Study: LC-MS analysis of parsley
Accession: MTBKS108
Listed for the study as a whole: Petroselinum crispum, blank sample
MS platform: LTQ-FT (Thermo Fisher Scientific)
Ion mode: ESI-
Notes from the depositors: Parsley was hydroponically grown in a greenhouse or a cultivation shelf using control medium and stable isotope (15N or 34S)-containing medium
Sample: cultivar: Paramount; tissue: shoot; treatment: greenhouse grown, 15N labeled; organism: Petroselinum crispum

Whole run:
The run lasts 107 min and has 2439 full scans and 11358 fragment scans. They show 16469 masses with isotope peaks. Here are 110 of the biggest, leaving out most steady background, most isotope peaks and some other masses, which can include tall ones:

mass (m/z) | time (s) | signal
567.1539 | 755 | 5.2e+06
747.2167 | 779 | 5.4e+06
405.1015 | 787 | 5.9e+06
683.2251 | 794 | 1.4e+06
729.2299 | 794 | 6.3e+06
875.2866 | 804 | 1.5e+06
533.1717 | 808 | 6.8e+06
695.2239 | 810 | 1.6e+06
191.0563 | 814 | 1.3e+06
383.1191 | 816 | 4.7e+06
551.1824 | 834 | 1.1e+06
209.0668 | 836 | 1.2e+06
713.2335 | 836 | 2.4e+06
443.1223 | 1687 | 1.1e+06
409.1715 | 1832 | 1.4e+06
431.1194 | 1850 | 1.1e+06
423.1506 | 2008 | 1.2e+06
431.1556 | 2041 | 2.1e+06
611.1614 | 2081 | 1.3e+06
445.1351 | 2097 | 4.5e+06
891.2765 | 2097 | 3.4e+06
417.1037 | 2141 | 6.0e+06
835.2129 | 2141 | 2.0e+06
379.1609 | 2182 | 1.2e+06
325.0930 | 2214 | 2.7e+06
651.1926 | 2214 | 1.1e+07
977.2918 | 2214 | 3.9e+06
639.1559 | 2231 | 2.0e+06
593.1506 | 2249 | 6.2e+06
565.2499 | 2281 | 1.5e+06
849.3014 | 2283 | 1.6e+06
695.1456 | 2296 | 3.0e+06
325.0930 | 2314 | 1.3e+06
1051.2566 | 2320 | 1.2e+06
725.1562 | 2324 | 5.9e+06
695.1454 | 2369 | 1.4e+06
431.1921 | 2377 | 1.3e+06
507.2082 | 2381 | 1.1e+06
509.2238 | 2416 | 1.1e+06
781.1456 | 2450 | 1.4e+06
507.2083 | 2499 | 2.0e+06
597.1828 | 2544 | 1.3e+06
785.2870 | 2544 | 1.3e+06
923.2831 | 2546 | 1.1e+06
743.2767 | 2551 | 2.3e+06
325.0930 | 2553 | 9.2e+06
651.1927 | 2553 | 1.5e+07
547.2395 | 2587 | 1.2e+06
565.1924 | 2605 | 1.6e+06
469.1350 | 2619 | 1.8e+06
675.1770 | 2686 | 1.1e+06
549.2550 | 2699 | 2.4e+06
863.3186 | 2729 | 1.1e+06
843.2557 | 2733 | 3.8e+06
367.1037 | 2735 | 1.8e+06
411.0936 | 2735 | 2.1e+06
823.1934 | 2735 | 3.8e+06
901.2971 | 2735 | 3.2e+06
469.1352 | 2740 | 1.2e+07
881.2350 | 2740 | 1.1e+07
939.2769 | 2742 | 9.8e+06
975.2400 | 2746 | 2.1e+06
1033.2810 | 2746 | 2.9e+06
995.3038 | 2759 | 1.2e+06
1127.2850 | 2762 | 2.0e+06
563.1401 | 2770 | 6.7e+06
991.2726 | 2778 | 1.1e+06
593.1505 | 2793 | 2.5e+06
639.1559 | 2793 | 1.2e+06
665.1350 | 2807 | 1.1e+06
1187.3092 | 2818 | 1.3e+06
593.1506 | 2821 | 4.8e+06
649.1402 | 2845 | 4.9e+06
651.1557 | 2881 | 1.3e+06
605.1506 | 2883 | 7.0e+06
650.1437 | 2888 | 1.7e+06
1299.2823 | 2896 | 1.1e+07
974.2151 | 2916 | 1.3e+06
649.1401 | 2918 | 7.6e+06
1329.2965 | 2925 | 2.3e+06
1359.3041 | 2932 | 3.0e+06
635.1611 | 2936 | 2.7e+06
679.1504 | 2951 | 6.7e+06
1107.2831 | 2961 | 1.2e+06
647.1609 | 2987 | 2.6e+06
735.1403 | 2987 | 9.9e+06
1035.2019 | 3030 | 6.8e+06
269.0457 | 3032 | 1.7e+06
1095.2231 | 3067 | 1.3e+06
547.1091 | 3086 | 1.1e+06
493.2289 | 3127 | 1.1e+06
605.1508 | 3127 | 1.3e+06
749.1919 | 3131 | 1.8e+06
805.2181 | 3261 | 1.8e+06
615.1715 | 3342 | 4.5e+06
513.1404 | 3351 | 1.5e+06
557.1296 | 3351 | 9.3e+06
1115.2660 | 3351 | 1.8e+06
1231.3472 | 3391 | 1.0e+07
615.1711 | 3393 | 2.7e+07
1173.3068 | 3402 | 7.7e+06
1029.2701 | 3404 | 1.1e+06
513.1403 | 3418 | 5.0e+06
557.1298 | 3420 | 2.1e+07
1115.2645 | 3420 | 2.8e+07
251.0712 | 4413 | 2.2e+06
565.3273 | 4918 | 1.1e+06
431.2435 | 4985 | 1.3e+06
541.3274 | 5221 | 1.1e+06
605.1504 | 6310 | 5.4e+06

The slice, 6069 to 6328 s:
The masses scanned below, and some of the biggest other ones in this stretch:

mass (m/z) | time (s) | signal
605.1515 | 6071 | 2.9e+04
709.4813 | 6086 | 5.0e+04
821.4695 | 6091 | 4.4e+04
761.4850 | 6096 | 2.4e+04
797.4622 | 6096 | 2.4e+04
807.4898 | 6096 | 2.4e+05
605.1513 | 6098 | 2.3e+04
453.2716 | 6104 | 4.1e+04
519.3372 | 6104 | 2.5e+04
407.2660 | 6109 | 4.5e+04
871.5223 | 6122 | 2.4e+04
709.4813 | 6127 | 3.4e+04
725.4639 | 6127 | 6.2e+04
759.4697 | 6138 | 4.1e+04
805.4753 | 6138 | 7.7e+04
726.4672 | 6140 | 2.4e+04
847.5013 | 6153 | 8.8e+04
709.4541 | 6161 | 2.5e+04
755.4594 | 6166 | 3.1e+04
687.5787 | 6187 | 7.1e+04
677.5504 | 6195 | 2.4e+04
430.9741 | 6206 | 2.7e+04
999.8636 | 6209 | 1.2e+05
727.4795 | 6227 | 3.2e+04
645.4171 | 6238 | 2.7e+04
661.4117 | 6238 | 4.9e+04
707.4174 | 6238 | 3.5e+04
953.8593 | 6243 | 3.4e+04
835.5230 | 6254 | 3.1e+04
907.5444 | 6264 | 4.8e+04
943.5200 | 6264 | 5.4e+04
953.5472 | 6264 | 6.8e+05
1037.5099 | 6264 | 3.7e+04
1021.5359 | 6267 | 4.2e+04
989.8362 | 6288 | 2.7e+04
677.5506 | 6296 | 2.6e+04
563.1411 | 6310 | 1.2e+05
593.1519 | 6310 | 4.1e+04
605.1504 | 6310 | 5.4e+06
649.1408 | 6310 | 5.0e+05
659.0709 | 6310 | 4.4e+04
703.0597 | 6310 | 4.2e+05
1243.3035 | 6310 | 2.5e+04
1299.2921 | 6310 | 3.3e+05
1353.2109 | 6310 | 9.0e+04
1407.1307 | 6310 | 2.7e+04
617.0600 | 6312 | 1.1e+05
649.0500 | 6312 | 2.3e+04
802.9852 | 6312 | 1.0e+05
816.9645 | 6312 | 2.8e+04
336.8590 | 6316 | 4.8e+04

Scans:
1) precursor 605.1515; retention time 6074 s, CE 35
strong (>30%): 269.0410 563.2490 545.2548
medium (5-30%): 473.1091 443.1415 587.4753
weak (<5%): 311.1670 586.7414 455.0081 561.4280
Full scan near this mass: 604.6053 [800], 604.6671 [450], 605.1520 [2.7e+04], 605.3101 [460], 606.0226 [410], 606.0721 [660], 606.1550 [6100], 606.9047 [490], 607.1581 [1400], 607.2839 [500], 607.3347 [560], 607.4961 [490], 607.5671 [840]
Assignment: Ion formula probably C28H29O15-.
Peak assignments: 473.1091: C23H21O11-
Chance of each structure for C28H30O15 [M-H]-: CC(=O)OCC1OC(Oc2cc3c(c(O)c2C)C(=O)c2ccc(O)cc2C3=O)C(OC2OCC(O)C(O)C2O)C(O)C1O, p=0.11; CC(=O)OC1C(Oc2cc(O)c3c(=O)cc(-c4ccc(O)cc4)oc3c2)OC(COC2OCC(O)(CO)C2O)C(O)C1O, p=0.04; 6''-Acetylapiin, CC(=O)OCC1OC(Oc2cc(O)c3c(=O)cc(-c4ccc(O)cc4)oc3c2)C(OC2OCC(O)(CO)C2O)C(O)C1O, p=0.03; none of these, p=0.82

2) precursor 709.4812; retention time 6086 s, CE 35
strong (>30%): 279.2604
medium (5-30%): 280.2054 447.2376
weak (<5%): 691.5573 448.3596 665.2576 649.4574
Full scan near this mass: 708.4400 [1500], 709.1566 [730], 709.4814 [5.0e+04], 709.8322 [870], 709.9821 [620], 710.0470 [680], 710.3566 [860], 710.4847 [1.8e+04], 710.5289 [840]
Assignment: Composition C40H70O8P-; not identified further. This scan alone may not settle the call. Much of the strong signal is not assigned to this ion.

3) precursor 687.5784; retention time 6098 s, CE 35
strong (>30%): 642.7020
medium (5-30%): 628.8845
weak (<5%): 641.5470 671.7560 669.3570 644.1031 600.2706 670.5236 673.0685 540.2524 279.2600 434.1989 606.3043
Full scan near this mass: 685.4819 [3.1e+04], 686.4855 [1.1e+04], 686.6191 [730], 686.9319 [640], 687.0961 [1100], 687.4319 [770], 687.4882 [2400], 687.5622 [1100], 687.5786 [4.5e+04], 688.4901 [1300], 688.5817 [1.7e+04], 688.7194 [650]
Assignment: Likely inorganic or metal-containing ion. This scan alone may not settle the call.

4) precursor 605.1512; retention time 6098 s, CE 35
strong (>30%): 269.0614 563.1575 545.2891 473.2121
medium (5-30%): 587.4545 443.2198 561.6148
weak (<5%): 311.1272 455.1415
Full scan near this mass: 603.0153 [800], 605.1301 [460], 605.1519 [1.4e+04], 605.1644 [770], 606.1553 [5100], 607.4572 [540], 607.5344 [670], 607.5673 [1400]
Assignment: Ion formula probably C28H29O15-. Much of the strong signal is not assigned to this ion.

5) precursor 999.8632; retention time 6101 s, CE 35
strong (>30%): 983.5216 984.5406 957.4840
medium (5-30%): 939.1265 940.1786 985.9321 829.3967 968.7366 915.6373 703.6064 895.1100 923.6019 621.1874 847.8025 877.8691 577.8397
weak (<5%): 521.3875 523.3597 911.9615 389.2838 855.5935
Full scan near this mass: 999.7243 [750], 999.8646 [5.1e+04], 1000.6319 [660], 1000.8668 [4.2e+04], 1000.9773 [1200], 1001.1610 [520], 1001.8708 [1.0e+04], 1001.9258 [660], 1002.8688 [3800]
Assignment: Ion formula probably C63H115O8-. This scan alone may not settle the call. Much of the strong signal is not assigned to this ion.

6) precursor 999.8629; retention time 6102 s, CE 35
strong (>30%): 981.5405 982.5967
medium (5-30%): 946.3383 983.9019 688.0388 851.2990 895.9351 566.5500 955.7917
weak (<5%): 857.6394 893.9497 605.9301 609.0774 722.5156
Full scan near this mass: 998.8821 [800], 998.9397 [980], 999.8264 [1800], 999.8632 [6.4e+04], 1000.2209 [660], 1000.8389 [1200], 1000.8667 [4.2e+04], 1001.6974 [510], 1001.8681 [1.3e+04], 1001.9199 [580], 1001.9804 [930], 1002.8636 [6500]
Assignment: Ion formula probably C63H115O8-. This scan alone may not settle the call. Much of the strong signal is not assigned to this ion.

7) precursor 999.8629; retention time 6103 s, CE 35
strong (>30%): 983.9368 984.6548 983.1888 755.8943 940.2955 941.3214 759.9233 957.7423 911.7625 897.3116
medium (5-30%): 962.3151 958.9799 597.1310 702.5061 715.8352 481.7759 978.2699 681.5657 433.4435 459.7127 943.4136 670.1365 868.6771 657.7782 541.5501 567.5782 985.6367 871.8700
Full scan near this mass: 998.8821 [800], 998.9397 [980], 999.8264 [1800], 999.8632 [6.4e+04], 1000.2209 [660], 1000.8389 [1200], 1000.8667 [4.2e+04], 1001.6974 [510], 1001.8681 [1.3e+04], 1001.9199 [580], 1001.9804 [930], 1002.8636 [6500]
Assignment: Ion formula probably C63H115O8-. This scan alone may not settle the call. Much of the strong signal is not assigned to this ion.

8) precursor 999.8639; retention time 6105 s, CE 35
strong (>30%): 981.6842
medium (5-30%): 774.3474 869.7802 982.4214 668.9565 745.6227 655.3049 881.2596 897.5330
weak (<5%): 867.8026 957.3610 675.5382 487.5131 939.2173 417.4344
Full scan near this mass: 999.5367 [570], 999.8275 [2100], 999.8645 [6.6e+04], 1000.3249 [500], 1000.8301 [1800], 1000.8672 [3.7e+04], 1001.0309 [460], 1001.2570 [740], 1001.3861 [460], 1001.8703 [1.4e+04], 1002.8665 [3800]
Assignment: Ion formula probably C63H115O8-. This scan alone may not settle the call. Much of the strong signal is not assigned to this ion.

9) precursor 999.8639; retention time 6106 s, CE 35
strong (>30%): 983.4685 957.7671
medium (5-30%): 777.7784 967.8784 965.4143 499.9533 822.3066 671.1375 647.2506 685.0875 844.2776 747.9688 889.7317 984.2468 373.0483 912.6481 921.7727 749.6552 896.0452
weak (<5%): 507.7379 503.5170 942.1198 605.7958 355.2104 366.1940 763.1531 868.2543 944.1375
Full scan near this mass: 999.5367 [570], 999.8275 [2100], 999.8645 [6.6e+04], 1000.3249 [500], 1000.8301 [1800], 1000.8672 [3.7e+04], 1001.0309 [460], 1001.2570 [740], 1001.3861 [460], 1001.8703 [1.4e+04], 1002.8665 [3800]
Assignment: Ion formula probably C63H115O8-. This scan alone may not settle the call. Much of the strong signal is not assigned to this ion.

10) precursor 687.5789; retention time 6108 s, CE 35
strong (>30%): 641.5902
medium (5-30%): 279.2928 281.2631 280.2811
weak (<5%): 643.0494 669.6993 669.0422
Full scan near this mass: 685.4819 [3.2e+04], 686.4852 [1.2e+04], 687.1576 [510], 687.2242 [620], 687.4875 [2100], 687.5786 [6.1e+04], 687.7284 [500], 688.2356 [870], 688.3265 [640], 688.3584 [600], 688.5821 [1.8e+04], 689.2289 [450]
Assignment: Likely inorganic or metal-containing ion. This scan alone may not settle the call.

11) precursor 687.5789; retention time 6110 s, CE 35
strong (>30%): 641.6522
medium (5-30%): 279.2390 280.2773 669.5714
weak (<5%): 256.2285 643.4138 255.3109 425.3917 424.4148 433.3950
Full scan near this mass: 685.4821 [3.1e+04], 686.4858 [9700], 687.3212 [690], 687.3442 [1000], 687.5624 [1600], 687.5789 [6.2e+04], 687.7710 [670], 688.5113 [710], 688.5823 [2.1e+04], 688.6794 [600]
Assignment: Likely inorganic or metal-containing ion. This scan alone may not settle the call.

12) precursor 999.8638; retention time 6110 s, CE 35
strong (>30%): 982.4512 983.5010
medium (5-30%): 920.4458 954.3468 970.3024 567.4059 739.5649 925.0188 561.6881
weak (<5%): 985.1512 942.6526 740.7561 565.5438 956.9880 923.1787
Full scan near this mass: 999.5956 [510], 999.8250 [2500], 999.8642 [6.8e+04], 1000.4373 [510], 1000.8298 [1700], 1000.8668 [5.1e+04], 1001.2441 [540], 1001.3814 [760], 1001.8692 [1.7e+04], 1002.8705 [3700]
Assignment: Ion formula probably C63H115O8-. This scan alone may not settle the call. Much of the strong signal is not assigned to this ion.

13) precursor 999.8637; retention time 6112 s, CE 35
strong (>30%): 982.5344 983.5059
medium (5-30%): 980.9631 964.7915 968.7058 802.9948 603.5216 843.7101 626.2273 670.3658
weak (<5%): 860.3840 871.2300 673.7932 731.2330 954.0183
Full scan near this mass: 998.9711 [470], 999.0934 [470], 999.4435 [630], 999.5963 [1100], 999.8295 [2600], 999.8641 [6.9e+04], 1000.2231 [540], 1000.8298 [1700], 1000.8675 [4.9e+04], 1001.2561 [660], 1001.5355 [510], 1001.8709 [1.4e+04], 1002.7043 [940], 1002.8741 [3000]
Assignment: Ion formula probably C63H115O8-. This scan alone may not settle the call. Much of the strong signal is not assigned to this ion.

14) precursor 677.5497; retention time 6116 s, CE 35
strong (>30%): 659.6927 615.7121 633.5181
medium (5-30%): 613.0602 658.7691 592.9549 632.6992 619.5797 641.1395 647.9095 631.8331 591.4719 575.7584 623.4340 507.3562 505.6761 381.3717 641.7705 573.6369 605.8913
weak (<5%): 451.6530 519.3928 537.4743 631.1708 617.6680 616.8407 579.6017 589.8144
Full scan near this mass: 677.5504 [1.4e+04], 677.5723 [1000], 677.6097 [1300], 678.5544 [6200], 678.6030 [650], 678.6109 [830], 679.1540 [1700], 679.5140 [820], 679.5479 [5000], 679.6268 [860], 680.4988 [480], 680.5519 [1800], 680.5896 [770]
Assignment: Likely inorganic or metal-containing ion.

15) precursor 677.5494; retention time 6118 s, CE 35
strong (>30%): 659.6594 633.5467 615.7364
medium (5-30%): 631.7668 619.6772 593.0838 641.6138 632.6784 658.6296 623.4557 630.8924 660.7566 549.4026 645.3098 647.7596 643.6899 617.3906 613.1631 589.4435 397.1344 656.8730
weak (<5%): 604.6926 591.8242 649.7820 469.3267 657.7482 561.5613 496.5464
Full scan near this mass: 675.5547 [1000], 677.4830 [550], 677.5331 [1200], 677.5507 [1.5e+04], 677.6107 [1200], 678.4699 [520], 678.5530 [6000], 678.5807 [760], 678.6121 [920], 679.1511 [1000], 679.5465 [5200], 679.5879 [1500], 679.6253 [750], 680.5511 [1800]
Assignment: Likely inorganic or metal-containing ion.

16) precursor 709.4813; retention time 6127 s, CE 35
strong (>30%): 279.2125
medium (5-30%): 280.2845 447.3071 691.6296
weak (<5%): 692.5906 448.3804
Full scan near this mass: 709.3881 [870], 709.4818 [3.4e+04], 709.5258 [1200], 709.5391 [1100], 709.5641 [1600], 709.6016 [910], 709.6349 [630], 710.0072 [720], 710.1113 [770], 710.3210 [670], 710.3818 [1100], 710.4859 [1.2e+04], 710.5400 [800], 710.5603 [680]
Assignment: Ion formula probably C40H70O8P-. This scan alone may not settle the call.
Peak assignments: 279.2125: C21H27-
Chance of each structure for C40H71O8P [M-H]-: CCCCC=CCC=CCCCCCCCC(=O)OCC(COP(=O)(O)OCC)OC(=O)CCCCCCCC=CCC=CCCCCC, p=0.07; CCCCCC=CCC=CCCCCCCCC(=O)OCC(COP(=O)(O)OC)OC(=O)CCCCCCCC=CCC=CCCCCC, p=0.03; none of these, p=0.90

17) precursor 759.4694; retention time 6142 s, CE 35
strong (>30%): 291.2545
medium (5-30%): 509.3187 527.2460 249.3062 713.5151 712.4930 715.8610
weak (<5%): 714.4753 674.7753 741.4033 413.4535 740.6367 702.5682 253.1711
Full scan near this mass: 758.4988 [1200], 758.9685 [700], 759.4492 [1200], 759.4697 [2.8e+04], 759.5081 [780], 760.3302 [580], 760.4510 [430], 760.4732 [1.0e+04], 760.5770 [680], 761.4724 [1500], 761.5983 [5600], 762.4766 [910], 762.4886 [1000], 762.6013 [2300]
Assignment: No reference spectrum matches. Ranked ion formulas (unconfirmed): C44H63N4O7-, score 0.08.

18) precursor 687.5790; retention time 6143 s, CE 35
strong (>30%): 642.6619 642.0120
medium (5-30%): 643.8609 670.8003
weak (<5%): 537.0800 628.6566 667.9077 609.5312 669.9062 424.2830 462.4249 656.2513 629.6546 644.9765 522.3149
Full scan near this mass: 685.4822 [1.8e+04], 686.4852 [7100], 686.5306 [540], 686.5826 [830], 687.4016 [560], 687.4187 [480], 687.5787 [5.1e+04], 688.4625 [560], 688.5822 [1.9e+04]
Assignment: Likely inorganic or metal-containing ion.

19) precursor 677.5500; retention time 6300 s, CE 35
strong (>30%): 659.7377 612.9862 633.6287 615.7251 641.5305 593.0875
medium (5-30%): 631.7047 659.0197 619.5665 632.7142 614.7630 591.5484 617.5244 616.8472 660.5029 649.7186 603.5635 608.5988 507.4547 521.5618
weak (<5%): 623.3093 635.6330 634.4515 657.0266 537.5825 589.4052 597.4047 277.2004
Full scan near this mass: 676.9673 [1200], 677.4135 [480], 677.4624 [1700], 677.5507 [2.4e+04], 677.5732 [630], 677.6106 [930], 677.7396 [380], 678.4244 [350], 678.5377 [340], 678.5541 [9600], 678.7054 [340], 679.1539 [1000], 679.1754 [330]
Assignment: Likely inorganic or metal-containing ion.

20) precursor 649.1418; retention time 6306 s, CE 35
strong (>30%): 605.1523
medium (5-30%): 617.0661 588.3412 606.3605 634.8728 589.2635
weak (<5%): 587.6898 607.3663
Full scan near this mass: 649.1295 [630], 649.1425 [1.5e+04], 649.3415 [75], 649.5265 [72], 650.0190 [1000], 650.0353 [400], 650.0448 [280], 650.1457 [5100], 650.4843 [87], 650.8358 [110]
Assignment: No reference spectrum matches. Ranked ion formulas (unconfirmed): C29H29O17-, score 0.36. Losses from the precursor: CO2 to 605.1523.

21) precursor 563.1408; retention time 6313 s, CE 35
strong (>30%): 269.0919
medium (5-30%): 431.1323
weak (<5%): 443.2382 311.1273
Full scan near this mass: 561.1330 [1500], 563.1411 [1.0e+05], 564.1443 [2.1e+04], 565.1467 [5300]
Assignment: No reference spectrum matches. Ranked ion formulas (unconfirmed): C18H33N2O14P2-, score 0.48.

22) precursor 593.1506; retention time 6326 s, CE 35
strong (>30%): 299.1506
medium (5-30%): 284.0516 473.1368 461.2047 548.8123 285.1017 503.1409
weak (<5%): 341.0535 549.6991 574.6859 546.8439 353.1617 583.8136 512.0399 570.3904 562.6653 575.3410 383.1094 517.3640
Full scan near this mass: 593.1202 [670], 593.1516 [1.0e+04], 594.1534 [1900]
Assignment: [M-H]- of C27H30O15; a weak lead is kaempferol-3-O-rutinoside, CC1OC(OCC2OC(Oc3c(-c4ccc(O)cc4)oc4cc(O)cc(O)c4c3=O)C(O)C(O)C2O)C(O)C(O)C1O or something close to it. This scan alone may not settle the call.
Peak assignments: 299.1506: C15H23O6-

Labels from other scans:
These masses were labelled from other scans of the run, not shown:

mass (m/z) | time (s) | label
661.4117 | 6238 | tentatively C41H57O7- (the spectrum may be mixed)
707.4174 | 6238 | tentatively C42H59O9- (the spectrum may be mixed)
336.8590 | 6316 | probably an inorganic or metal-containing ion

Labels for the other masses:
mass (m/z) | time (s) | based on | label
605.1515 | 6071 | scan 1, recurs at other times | tentatively C28H29O15- (perhaps background, or a peak's tail)
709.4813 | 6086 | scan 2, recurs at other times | probably C40H70O8P- (the spectrum may be mixed) (perhaps background, or a peak's tail)
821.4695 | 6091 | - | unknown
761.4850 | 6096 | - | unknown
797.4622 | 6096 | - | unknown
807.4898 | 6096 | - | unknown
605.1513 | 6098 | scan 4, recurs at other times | tentatively C28H29O15- (the spectrum may be mixed) (perhaps background, or a peak's tail)
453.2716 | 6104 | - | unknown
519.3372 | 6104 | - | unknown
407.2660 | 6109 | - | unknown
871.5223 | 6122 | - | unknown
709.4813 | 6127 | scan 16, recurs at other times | tentatively C40H70O8P- (perhaps background, or a peak's tail)
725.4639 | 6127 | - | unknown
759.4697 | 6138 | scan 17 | unknown
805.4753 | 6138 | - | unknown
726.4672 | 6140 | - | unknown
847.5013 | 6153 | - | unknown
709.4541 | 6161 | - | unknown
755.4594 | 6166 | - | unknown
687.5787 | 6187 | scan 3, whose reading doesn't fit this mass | unknown
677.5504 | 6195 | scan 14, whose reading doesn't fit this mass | unknown
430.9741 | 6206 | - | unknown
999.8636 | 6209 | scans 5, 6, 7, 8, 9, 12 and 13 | tentatively C63H115O8- (the spectrum may be mixed)
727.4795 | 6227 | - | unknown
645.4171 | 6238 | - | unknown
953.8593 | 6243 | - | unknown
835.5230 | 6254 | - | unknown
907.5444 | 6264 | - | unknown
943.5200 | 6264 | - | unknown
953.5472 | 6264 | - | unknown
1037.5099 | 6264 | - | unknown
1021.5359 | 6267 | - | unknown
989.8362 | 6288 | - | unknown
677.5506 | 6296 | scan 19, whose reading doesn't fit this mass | unknown
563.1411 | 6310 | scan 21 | unknown
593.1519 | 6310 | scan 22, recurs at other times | tentatively kaempferol-3-O-rutinoside or an isomer, C27H30O15 [M-H]- (perhaps background, or a peak's tail)
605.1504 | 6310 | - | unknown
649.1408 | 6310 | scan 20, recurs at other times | unknown (perhaps background, or a peak's tail)
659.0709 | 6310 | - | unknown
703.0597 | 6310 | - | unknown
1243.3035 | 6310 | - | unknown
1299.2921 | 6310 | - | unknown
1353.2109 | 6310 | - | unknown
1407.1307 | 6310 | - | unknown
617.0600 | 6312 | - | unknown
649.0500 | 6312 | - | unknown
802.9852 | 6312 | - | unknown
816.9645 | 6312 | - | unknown